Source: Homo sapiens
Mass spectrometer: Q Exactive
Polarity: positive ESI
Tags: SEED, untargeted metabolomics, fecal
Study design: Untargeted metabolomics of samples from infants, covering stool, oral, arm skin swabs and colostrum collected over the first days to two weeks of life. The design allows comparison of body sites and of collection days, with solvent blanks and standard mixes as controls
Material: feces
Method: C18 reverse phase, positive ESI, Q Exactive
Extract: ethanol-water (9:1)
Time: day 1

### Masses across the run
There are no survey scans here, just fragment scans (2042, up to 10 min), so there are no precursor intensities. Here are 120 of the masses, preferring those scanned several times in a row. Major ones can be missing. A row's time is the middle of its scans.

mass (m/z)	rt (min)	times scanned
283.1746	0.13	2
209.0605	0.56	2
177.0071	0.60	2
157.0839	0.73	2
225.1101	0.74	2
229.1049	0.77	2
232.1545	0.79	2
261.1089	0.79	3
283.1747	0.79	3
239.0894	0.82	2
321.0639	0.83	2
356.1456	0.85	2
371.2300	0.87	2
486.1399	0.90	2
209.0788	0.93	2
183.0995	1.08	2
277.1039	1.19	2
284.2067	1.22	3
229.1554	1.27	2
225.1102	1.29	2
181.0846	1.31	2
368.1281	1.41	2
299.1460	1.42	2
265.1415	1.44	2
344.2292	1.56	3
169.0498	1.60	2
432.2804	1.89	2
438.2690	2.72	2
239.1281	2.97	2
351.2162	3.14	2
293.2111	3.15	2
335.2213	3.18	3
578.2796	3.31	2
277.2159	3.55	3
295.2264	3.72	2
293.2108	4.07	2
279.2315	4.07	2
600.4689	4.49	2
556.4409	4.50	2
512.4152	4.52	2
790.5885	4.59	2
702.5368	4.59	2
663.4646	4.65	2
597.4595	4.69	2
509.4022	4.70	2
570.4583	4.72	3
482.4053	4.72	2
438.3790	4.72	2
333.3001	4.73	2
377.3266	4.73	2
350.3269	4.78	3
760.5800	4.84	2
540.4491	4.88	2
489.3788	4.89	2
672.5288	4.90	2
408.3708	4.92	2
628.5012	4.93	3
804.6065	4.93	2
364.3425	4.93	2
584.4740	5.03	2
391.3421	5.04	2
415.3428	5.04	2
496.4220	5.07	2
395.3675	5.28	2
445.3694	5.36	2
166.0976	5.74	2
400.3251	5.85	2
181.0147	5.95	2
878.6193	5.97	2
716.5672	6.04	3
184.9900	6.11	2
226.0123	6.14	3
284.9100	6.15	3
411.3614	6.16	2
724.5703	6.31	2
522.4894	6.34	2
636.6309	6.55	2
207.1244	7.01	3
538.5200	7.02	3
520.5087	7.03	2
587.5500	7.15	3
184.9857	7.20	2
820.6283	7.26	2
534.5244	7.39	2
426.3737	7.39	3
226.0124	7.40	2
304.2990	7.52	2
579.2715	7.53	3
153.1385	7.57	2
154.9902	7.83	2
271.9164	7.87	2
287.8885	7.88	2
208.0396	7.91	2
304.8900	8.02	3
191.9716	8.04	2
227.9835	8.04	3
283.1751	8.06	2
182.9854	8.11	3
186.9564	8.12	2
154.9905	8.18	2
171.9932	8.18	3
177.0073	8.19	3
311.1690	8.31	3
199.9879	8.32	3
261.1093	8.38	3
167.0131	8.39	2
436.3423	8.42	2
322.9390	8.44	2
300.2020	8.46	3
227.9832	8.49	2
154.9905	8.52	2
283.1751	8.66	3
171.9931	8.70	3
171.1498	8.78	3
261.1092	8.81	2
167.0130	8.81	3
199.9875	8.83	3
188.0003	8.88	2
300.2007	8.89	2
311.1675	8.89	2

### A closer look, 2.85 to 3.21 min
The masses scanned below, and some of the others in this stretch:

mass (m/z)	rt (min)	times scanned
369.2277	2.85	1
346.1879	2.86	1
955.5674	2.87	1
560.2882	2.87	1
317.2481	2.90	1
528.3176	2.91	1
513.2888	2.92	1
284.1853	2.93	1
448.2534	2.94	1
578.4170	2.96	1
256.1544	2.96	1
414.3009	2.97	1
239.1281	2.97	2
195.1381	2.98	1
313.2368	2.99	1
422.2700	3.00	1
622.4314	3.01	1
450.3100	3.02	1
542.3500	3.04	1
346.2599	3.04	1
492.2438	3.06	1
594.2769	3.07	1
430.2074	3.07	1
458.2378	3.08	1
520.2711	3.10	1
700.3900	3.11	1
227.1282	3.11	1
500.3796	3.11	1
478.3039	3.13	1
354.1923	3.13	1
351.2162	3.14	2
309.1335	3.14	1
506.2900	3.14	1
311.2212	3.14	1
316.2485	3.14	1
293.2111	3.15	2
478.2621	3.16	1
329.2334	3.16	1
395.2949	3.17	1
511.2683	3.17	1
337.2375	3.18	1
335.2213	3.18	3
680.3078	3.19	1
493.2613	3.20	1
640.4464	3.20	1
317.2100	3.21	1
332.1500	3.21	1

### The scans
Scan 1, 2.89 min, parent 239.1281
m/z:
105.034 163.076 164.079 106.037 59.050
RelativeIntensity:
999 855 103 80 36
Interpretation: Likely formula C13H18O4 ([M+H]+, ion C13H19O4+). Estimated probability 0.96. Class: Benzene and substituted derivatives.
Peak assignments:
- m/z 105.034 C7H5O+ loss of C6H14O3
- m/z 163.076 C10H11O2+ loss of C3H8O2

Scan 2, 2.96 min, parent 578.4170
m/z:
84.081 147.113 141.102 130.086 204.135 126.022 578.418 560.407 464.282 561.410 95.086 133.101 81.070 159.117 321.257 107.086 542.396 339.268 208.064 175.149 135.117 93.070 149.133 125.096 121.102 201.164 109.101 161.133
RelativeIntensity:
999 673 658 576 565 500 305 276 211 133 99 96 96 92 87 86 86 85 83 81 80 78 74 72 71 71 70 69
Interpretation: Likely formula C32H55N3O6 ([M+H]+, ion C32H56N3O6+). Estimated probability 0.94. Class: Steroids and steroid derivatives.
Peak assignments:
- m/z 81.070 C6H9+
- m/z 84.081 C5H10N+
- m/z 93.070 C7H9+
- m/z 95.086 C7H11+
- m/z 107.086 C8H11+
- m/z 109.101 C8H13+
- m/z 121.102 C9H13+
- m/z 125.096 C8H13O+
- m/z 130.086 C6H12NO2+
- m/z 133.101 C10H13+
- m/z 135.117 C10H15+
- m/z 141.102 C7H13N2O+
- m/z 147.113 C6H15N2O2+
- m/z 149.133 C11H17+
- m/z 159.117 C12H15+
- m/z 161.133 C12H17+
- m/z 175.149 C13H19+
- m/z 201.164 C15H21+
- m/z 204.135 C8H18N3O3+
- m/z 339.268 C24H35O+
- m/z 542.396 C32H52N3O4+ loss of 2 H2O
- m/z 560.407 C32H54N3O5+ loss of H2O
- m/z 578.418 precursor
Chance of each structure for C32H55N3O6 [M+H]+:
- CC(CCC(=O)NCC(=O)O)C1CCC2C3C(O)CC4CC(NC(CCCCN)C(=O)O)CCC4(C)C3CCC12C: 0.06
- CC(CCC(=O)NCC(=O)NC(CCCCN)C(=O)O)C1CCC2C3CCC4CC(O)CCC4(C)C3CC(O)C12C: 0.05
- not listed: 0.89

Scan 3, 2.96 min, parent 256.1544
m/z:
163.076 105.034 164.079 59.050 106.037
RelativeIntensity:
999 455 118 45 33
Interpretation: Likely formula C13H18O4 ([M+NH4]+, ion C13H22NO4+). Estimated probability 0.98. Class: Benzene and substituted derivatives.
Peak assignments:
- m/z 59.050 C3H7O+ loss of C10H15NO3
- m/z 105.034 C7H5O+
- m/z 163.076 C10H11O2+
Chance of each structure for C13H18O4 [M+NH4]+:
- 1-(2-hydroxypropoxy)propan-2-yl benzoate, CC(O)COCC(C)OC(=O)c1ccccc1: 0.13
- 1-(1-hydroxypropan-2-yloxy)propan-2-yl benzoate, CC(CO)OCC(C)OC(=O)c1ccccc1: 0.10
- 2-(2-hydroxypropoxy)propyl benzoate, CC(O)COC(C)COC(=O)c1ccccc1: 0.04
- 2-(1-hydroxypropan-2-yloxy)propyl benzoate, CC(CO)OC(C)COC(=O)c1ccccc1: 0.03
- not listed: 0.70

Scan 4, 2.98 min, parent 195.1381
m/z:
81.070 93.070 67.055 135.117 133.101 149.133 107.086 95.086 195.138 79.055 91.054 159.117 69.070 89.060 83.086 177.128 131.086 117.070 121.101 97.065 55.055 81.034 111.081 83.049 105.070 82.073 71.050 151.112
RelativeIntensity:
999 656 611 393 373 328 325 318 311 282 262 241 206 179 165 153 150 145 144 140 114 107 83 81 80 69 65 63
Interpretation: Ion formula C12H19O2+; adduct and structure open. Estimated probability 1.00.
Peak assignments:
- m/z 55.055 C4H7+ loss of C8H12O2
- m/z 67.055 C5H7+ loss of C7H12O2
- m/z 69.070 C5H9+ loss of C7H10O2
- m/z 71.050 C4H7O+ loss of C8H12O
- m/z 79.055 C6H7+ loss of C6H12O2
- m/z 81.034 C5H5O+ loss of C7H14O
- m/z 81.070 C6H9+ loss of C6H10O2
- m/z 83.049 C5H7O+ loss of C7H12O
- m/z 83.086 C6H11+ loss of C6H8O2
- m/z 91.054 C7H7+ loss of C5H12O2
- m/z 93.070 C7H9+ loss of C5H10O2
- m/z 95.086 C7H11+ loss of C5H8O2
- m/z 97.065 C6H9O+ loss of C6H10O
- m/z 105.070 C8H9+ loss of C4H10O2
- m/z 107.086 C8H11+ loss of C4H8O2
- m/z 111.081 C7H11O+ loss of C5H8O
- m/z 117.070 C9H9+
- m/z 121.101 C9H13+ loss of C3H6O2
- m/z 131.086 C10H11+
- m/z 133.101 C10H13+ loss of C2H6O2
- m/z 135.117 C10H15+ loss of C2H4O2
- m/z 149.133 C11H17+ loss of CH2O2
- m/z 151.112 C10H15O+ loss of C2H4O
- m/z 159.117 C12H15+ loss of 2 H2O
- m/z 177.128 C12H17O+ loss of H2O
- m/z 195.138 precursor

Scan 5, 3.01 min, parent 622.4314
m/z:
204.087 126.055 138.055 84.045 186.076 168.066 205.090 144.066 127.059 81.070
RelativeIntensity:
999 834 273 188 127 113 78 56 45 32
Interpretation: Ion formula C35H60NO8+; adduct and structure open. Estimated probability 0.96. Class: Steroids and steroid derivatives.
Peak assignments:
- m/z 84.045 C4H6NO+
- m/z 126.055 C6H8NO2+
- m/z 138.055 C7H8NO2+
- m/z 144.066 C6H10NO3+
- m/z 168.066 C8H10NO3+
- m/z 186.076 C8H12NO4+
- m/z 204.087 C8H14NO5+

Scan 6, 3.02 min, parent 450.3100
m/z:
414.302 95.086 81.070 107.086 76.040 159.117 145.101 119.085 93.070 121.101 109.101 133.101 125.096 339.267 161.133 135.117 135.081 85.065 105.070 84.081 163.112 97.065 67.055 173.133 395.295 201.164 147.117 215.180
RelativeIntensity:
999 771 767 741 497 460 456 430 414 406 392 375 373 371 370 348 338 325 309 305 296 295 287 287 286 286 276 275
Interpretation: Low-mass fragments fit 173.133 C13H17+, 161.133 C12H17+, 159.117 C12H15+, 147.117 C11H15+, 145.101 C11H13+, 135.117 C10H15+, 133.101 C10H13+, 121.101 C9H13+, 119.085 C9H11+, 109.101 C8H13+, 107.086 C8H11+, 105.070 C8H9+, 95.086 C7H11+, 93.070 C7H9+, 84.081 C5H10N+, 81.070 C6H9+, 76.040 C2H6NO2+, 67.055 C5H7+. Commonly read as 84.081 (lysine or pipecolate immonium), though other structures fit.

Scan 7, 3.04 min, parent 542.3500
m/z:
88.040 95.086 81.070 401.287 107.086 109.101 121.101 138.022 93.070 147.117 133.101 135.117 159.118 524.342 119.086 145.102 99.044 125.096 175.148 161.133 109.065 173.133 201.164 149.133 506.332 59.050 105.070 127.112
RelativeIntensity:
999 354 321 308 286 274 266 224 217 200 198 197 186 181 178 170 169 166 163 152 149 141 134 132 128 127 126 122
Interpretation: Likely formula C29H51NO6S ([M+H]+, ion C29H52NO6S+). Estimated probability 0.92. Class: Steroids and steroid derivatives.
Peak assignments:
- m/z 59.050 C3H7O+
- m/z 81.070 C6H9+
- m/z 88.040 C3H6NO2+
- m/z 93.070 C7H9+
- m/z 95.086 C7H11+
- m/z 99.044 C5H7O2+
- m/z 105.070 C8H9+
- m/z 107.086 C8H11+
- m/z 109.065 C7H9O+
- m/z 109.101 C8H13+
- m/z 119.086 C9H11+
- m/z 121.101 C9H13+
- m/z 125.096 C8H13O+
- m/z 127.112 C8H15O+
- m/z 133.101 C10H13+
- m/z 135.117 C10H15+
- m/z 138.022 C3H8NO3S+
- m/z 145.102 C11H13+
- m/z 147.117 C11H15+
- m/z 149.133 C11H17+
- m/z 159.118 C12H15+
- m/z 161.133 C12H17+
- m/z 173.133 C13H17+
- m/z 175.148 C13H19+
- m/z 201.164 C15H21+
- m/z 401.287 C26H41OS+
- m/z 506.332 C29H48NO4S+ loss of 2 H2O
- m/z 524.342 C29H50NO5S+ loss of H2O

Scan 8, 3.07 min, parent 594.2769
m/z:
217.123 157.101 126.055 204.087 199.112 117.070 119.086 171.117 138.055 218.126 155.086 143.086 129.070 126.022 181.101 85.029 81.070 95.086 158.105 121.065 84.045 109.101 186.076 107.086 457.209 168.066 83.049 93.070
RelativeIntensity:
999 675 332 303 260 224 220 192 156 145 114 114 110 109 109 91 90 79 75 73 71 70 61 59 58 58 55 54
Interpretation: Low-mass fragments fit 171.117 C13H15+, 157.101 C12H13+, 155.086 C12H11+, 143.086 C11H11+, 129.070 C10H9+, 119.086 C9H11+, 117.070 C9H9+, 109.101 C8H13+, 107.086 C8H11+, 95.086 C7H11+, 93.070 C7H9+, 85.029 C4H5O2+, 84.045 C4H6NO+, 81.070 C6H9+.

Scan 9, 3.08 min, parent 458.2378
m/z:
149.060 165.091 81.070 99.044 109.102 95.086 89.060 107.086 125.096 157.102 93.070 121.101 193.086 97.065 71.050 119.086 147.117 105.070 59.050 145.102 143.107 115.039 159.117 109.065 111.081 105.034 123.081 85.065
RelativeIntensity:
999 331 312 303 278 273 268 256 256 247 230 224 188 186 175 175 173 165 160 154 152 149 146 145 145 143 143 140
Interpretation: Likely formula C22H32O9 ([M+NH4]+, ion C22H36NO9+). A better scan would help confirm this. Estimated probability 0.82.
Peak assignments:
- m/z 59.050 C3H7O+
- m/z 71.050 C4H7O+
- m/z 81.070 C6H9+
- m/z 85.065 C5H9O+
- m/z 89.060 C4H9O2+
- m/z 93.070 C7H9+
- m/z 95.086 C7H11+
- m/z 97.065 C6H9O+
- m/z 99.044 C5H7O2+
- m/z 105.034 C7H5O+
- m/z 105.070 C8H9+
- m/z 107.086 C8H11+
- m/z 109.065 C7H9O+
- m/z 109.102 C8H13+
- m/z 111.081 C7H11O+
- m/z 115.039 C5H7O3+
- m/z 119.086 C9H11+
- m/z 121.101 C9H13+
- m/z 123.081 C8H11O+
- m/z 125.096 C8H13O+
- m/z 143.107 C8H15O2+
- m/z 145.102 C11H13+
- m/z 147.117 C11H15+
- m/z 149.060 C9H9O2+
- m/z 157.102 C12H13+
- m/z 159.117 C12H15+
- m/z 165.091 C10H13O2+
- m/z 193.086 C11H13O3+

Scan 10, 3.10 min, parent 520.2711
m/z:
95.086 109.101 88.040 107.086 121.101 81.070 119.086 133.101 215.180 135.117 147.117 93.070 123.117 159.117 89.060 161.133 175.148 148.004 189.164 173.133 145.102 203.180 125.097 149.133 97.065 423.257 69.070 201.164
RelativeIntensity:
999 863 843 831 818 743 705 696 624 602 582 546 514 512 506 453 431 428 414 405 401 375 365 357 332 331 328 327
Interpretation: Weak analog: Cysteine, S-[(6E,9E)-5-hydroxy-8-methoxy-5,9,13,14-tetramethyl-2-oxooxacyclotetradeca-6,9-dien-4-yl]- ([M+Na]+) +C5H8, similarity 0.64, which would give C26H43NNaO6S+. Low-mass fragments fit 173.133 C13H17+, 161.133 C12H17+, 159.117 C12H15+, 149.133 C11H17+, 147.117 C11H15+, 145.102 C11H13+, 135.117 C10H15+, 133.101 C10H13+, 123.117 C9H15+, 121.101 C9H13+, 119.086 C9H11+, 109.101 C8H13+, 107.086 C8H11+, 95.086 C7H11+, 93.070 C7H9+, 89.060 C4H9O2+, 88.040 C3H6NO2+, 81.070 C6H9+, 69.070 C5H9+. Commonly read as 89.060 (polyethylene glycol unit), though other structures fit.

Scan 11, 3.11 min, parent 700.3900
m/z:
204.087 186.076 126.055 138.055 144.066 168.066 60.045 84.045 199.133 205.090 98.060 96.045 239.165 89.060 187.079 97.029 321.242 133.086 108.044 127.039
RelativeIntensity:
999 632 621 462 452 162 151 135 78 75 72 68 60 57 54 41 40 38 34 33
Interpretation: Best ion formula, uncertain: C35H58NO13+. Estimated probability 0.66.
Peak assignments:
- m/z 60.045 C2H6NO+
- m/z 84.045 C4H6NO+
- m/z 89.060 C4H9O2+
- m/z 96.045 C5H6NO+
- m/z 97.029 C5H5O2+
- m/z 98.060 C5H8NO+
- m/z 126.055 C6H8NO2+
- m/z 138.055 C7H8NO2+
- m/z 144.066 C6H10NO3+
- m/z 168.066 C8H10NO3+
- m/z 186.076 C8H12NO4+
- m/z 199.133 C11H19O3+
- m/z 204.087 C8H14NO5+
- m/z 239.165 C14H23O3+
- m/z 321.242 C20H33O3+

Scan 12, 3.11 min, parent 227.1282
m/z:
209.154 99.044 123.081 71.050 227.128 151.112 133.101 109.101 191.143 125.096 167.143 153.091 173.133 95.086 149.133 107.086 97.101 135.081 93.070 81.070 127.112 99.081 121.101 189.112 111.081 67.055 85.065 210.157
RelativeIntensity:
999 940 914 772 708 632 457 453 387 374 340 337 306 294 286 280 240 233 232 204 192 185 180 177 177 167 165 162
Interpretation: Ion formula C12H19O4+; adduct and structure open. May be an in-source fragment. Estimated probability 0.98.
Peak assignments:
- m/z 67.055 C5H7+ loss of C7H12O4
- m/z 71.050 C4H7O+ loss of C8H12O3
- m/z 81.070 C6H9+ loss of C6H10O4
- m/z 85.065 C5H9O+ loss of C7H10O3
- m/z 93.070 C7H9+ loss of C5H10O4
- m/z 95.086 C7H11+ loss of C5H8O4
- m/z 97.101 C7H13+ loss of C5H6O4
- m/z 99.044 C5H7O2+ loss of C7H12O2
- m/z 99.081 C6H11O+ loss of C6H8O3
- m/z 107.086 C8H11+ loss of C4H8O4
- m/z 109.101 C8H13+ loss of C4H6O4
- m/z 111.081 C7H11O+ loss of C5H8O3
- m/z 121.101 C9H13+ loss of C3H6O4
- m/z 123.081 C8H11O+ loss of C4H8O3
- m/z 125.096 C8H13O+ loss of C4H6O3
- m/z 127.112 C8H15O+ loss of C4H4O3
- m/z 133.101 C10H13+ loss of C2H6O4
- m/z 135.081 C9H11O+ loss of C3H8O3
- m/z 149.133 C11H17+ loss of CH2O4
- m/z 151.112 C10H15O+ loss of C2H4O3
- m/z 153.091 C9H13O2+ loss of C3H6O2
- m/z 189.112 C9H17O4+ loss of C3H2
- m/z 227.128 precursor

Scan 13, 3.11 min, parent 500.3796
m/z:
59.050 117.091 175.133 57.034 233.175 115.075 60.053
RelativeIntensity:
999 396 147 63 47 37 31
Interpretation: [M+NH4]+ of C24H50O9, probably PPG (8), CC(O)COC(C)COC(C)COC(C)COC(C)COC(C)COC(C)COC(C)CO. Estimated probability 0.72. Class: Organooxygen compounds.
Peak assignments:
- m/z 57.034 C3H5O+
- m/z 59.050 C3H7O+
- m/z 117.091 C6H13O2+
- m/z 175.133 C9H19O3+
- m/z 233.175 C12H25O4+
Chance of each structure for C24H50O9 [M+NH4]+:
- PPG (8), CC(O)COC(C)COC(C)COC(C)COC(C)COC(C)COC(C)COC(C)CO: 0.72
- CC(O)COC(C)COC(C)COC(C)COCC(C)OCC(C)OCC(C)OCC(C)O: 0.06
- not listed: 0.22

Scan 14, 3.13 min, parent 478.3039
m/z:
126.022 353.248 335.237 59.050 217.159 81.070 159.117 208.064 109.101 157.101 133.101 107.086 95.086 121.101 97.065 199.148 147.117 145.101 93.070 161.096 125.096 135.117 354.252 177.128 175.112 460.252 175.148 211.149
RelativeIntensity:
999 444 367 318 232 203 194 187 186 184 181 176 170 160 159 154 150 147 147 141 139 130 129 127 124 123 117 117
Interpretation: Best ion formula, uncertain: C23H44NO9+. A better scan would help confirm this. Estimated probability 0.73.
Peak assignments:
- m/z 59.050 C3H7O+
- m/z 81.070 C6H9+
- m/z 93.070 C7H9+
- m/z 95.086 C7H11+
- m/z 97.065 C6H9O+
- m/z 107.086 C8H11+
- m/z 109.101 C8H13+
- m/z 121.101 C9H13+
- m/z 125.096 C8H13O+
- m/z 133.101 C10H13+
- m/z 135.117 C10H15+
- m/z 145.101 C11H13+
- m/z 147.117 C11H15+
- m/z 157.101 C12H13+
- m/z 159.117 C12H15+
- m/z 161.096 C11H13O+
- m/z 175.112 C12H15O+
- m/z 175.148 C13H19+
- m/z 177.128 C12H17O+
- m/z 199.148 C15H19+
- m/z 211.149 C16H19+
- m/z 217.159 C15H21O+

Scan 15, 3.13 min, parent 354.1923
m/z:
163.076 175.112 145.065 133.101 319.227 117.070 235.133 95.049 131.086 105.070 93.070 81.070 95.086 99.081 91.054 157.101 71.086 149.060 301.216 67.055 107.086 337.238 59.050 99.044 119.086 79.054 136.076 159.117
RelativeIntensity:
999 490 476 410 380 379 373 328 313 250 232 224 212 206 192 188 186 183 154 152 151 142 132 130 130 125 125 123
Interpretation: Ion formula C18H28NO6+; adduct and structure open. A better scan would help confirm this. Estimated probability 0.92.
Peak assignments:
- m/z 59.050 C3H7O+
- m/z 67.055 C5H7+
- m/z 71.086 C5H11+
- m/z 79.054 C6H7+
- m/z 81.070 C6H9+
- m/z 91.054 C7H7+
- m/z 93.070 C7H9+
- m/z 95.049 C6H7O+
- m/z 95.086 C7H11+
- m/z 99.044 C5H7O2+
- m/z 99.081 C6H11O+
- m/z 105.070 C8H9+
- m/z 107.086 C8H11+
- m/z 117.070 C9H9+
- m/z 119.086 C9H11+
- m/z 131.086 C10H11+
- m/z 133.101 C10H13+
- m/z 145.065 C10H9O+
- m/z 149.060 C9H9O2+
- m/z 157.101 C12H13+ loss of C6H15NO6
- m/z 159.117 C12H15+ loss of C6H13NO6
- m/z 163.076 C10H11O2+ loss of C8H17NO4
- m/z 175.112 C12H15O+ loss of C6H13NO5
- m/z 235.133 C14H19O3+ loss of C4H9NO3

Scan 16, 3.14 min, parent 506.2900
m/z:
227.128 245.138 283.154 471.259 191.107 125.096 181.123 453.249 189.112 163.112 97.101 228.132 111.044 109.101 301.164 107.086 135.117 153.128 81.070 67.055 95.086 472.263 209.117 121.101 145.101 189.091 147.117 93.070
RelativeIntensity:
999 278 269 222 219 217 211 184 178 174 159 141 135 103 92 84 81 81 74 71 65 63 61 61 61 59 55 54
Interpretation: Low-mass fragments fit 147.117 C11H15+, 145.101 C11H13+, 135.117 C10H15+, 121.101 C9H13+, 109.101 C8H13+, 107.086 C8H11+, 97.101 C7H13+, 95.086 C7H11+, 93.070 C7H9+, 81.070 C6H9+, 67.055 C5H7+.

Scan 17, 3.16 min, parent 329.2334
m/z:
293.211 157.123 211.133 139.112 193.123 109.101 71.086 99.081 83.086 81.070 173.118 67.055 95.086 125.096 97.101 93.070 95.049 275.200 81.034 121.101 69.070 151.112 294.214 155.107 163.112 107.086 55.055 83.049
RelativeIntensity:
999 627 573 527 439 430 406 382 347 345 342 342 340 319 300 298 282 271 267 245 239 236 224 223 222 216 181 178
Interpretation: Mass differences fit 3 H2O to 275.200. Low-mass fragments fit 121.101 C9H13+, 109.101 C8H13+, 107.086 C8H11+, 97.101 C7H13+, 95.086 C7H11+, 93.070 C7H9+, 83.086 C6H11+, 81.070 C6H9+, 71.086 C5H11+, 69.070 C5H9+, 67.055 C5H7+, 55.055 C4H7+.

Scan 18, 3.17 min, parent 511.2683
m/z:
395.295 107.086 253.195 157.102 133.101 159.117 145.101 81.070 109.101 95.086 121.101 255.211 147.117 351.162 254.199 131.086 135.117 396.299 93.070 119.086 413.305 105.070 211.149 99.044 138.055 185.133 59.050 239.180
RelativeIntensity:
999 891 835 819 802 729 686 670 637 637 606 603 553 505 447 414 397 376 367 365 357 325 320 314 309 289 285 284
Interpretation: Likely formula C27H42O7S ([M+H]+, ion C27H43O7S+). Estimated probability 0.73. Class: Steroids and steroid derivatives.
Peak assignments:
- m/z 59.050 C3H7O+
- m/z 81.070 C6H9+
- m/z 93.070 C7H9+
- m/z 95.086 C7H11+
- m/z 99.044 C5H7O2+
- m/z 105.070 C8H9+
- m/z 107.086 C8H11+
- m/z 109.101 C8H13+
- m/z 119.086 C9H11+
- m/z 121.101 C9H13+
- m/z 131.086 C10H11+
- m/z 133.101 C10H13+
- m/z 135.117 C10H15+
- m/z 145.101 C11H13+
- m/z 147.117 C11H15+
- m/z 157.102 C12H13+
- m/z 159.117 C12H15+
- m/z 185.133 C14H17+
- m/z 211.149 C16H19+
- m/z 239.180 C18H23+
- m/z 253.195 C19H25+
- m/z 255.211 C19H27+
- m/z 351.162 C19H27O4S+ loss of C8H16O3
- m/z 413.305 C27H41O3+ loss of H2O4S

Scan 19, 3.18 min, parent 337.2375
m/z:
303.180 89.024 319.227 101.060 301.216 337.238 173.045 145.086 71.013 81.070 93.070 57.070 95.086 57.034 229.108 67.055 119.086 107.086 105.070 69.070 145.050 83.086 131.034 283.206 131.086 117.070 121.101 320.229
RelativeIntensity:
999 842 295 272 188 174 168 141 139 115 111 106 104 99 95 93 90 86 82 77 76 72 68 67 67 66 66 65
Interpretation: Likely formula C20H32O4 ([M+H]+, ion C20H33O4+). Estimated probability 0.85.
Peak assignments:
- m/z 57.034 C3H5O+
- m/z 57.070 C4H9+
- m/z 67.055 C5H7+
- m/z 69.070 C5H9+
- m/z 71.013 C3H3O2+
- m/z 81.070 C6H9+
- m/z 83.086 C6H11+
- m/z 89.024 C3H5O3+
- m/z 93.070 C7H9+
- m/z 95.086 C7H11+
- m/z 101.060 C5H9O2+
- m/z 105.070 C8H9+
- m/z 107.086 C8H11+
- m/z 117.070 C9H9+
- m/z 119.086 C9H11+
- m/z 121.101 C9H13+
- m/z 131.034 C5H7O4+
- m/z 131.086 C10H11+
- m/z 145.050 C6H9O4+ loss of C14H24
- m/z 145.086 C7H13O3+ loss of C13H20O
- m/z 283.206 C20H27O+ loss of 3 H2O
- m/z 301.216 C20H29O2+ loss of 2 H2O
- m/z 319.227 C20H31O3+ loss of H2O
- m/z 337.238 precursor
Chance of each structure for C20H32O4 [M+H]+:
- Prostaglandin A1, CCCCCC(O)C=CC1C=CC(=O)C1CCCCCCC(=O)O: 0.20
- not listed: 0.80

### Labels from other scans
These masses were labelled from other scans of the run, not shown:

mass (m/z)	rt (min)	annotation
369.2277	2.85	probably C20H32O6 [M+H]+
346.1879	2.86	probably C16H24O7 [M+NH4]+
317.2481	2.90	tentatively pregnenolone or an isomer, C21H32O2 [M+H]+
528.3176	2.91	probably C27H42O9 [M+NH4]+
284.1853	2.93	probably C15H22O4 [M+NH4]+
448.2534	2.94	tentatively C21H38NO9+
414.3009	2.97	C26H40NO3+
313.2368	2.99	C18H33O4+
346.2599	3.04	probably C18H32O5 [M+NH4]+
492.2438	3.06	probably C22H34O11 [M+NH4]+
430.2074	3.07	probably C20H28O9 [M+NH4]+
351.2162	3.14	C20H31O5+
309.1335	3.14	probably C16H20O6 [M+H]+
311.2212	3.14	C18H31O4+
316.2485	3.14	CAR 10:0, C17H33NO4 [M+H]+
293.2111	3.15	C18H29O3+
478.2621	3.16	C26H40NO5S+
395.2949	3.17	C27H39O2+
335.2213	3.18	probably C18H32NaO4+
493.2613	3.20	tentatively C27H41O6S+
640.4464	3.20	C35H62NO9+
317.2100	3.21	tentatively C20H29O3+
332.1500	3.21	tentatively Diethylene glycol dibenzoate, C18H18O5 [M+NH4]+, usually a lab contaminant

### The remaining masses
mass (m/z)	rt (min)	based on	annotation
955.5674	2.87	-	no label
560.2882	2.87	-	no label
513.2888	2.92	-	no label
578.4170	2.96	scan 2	probably C32H55N3O6 [M+H]+
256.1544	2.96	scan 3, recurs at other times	probably C13H18O4 [M+NH4]+ (perhaps background, or a peak's tail)
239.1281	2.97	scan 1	probably C13H18O4 [M+H]+
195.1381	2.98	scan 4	C12H19O2+
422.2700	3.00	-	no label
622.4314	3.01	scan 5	C35H60NO8+
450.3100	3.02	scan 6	no label
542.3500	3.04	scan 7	probably C29H51NO6S [M+H]+
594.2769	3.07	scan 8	no label
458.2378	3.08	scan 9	probably C22H32O9 [M+NH4]+
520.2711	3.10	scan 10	no label
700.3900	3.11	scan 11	tentatively C35H58NO13+
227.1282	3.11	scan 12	C12H19O4+
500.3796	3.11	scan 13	likely PPG (8), C24H50O9 [M+NH4]+, usually a lab contaminant
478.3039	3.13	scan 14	tentatively C23H44NO9+
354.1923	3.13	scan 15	probably C18H28NO6+
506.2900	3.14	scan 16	no label
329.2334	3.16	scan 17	no label
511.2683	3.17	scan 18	probably C27H42O7S [M+H]+
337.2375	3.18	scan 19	probably C20H32O4 [M+H]+
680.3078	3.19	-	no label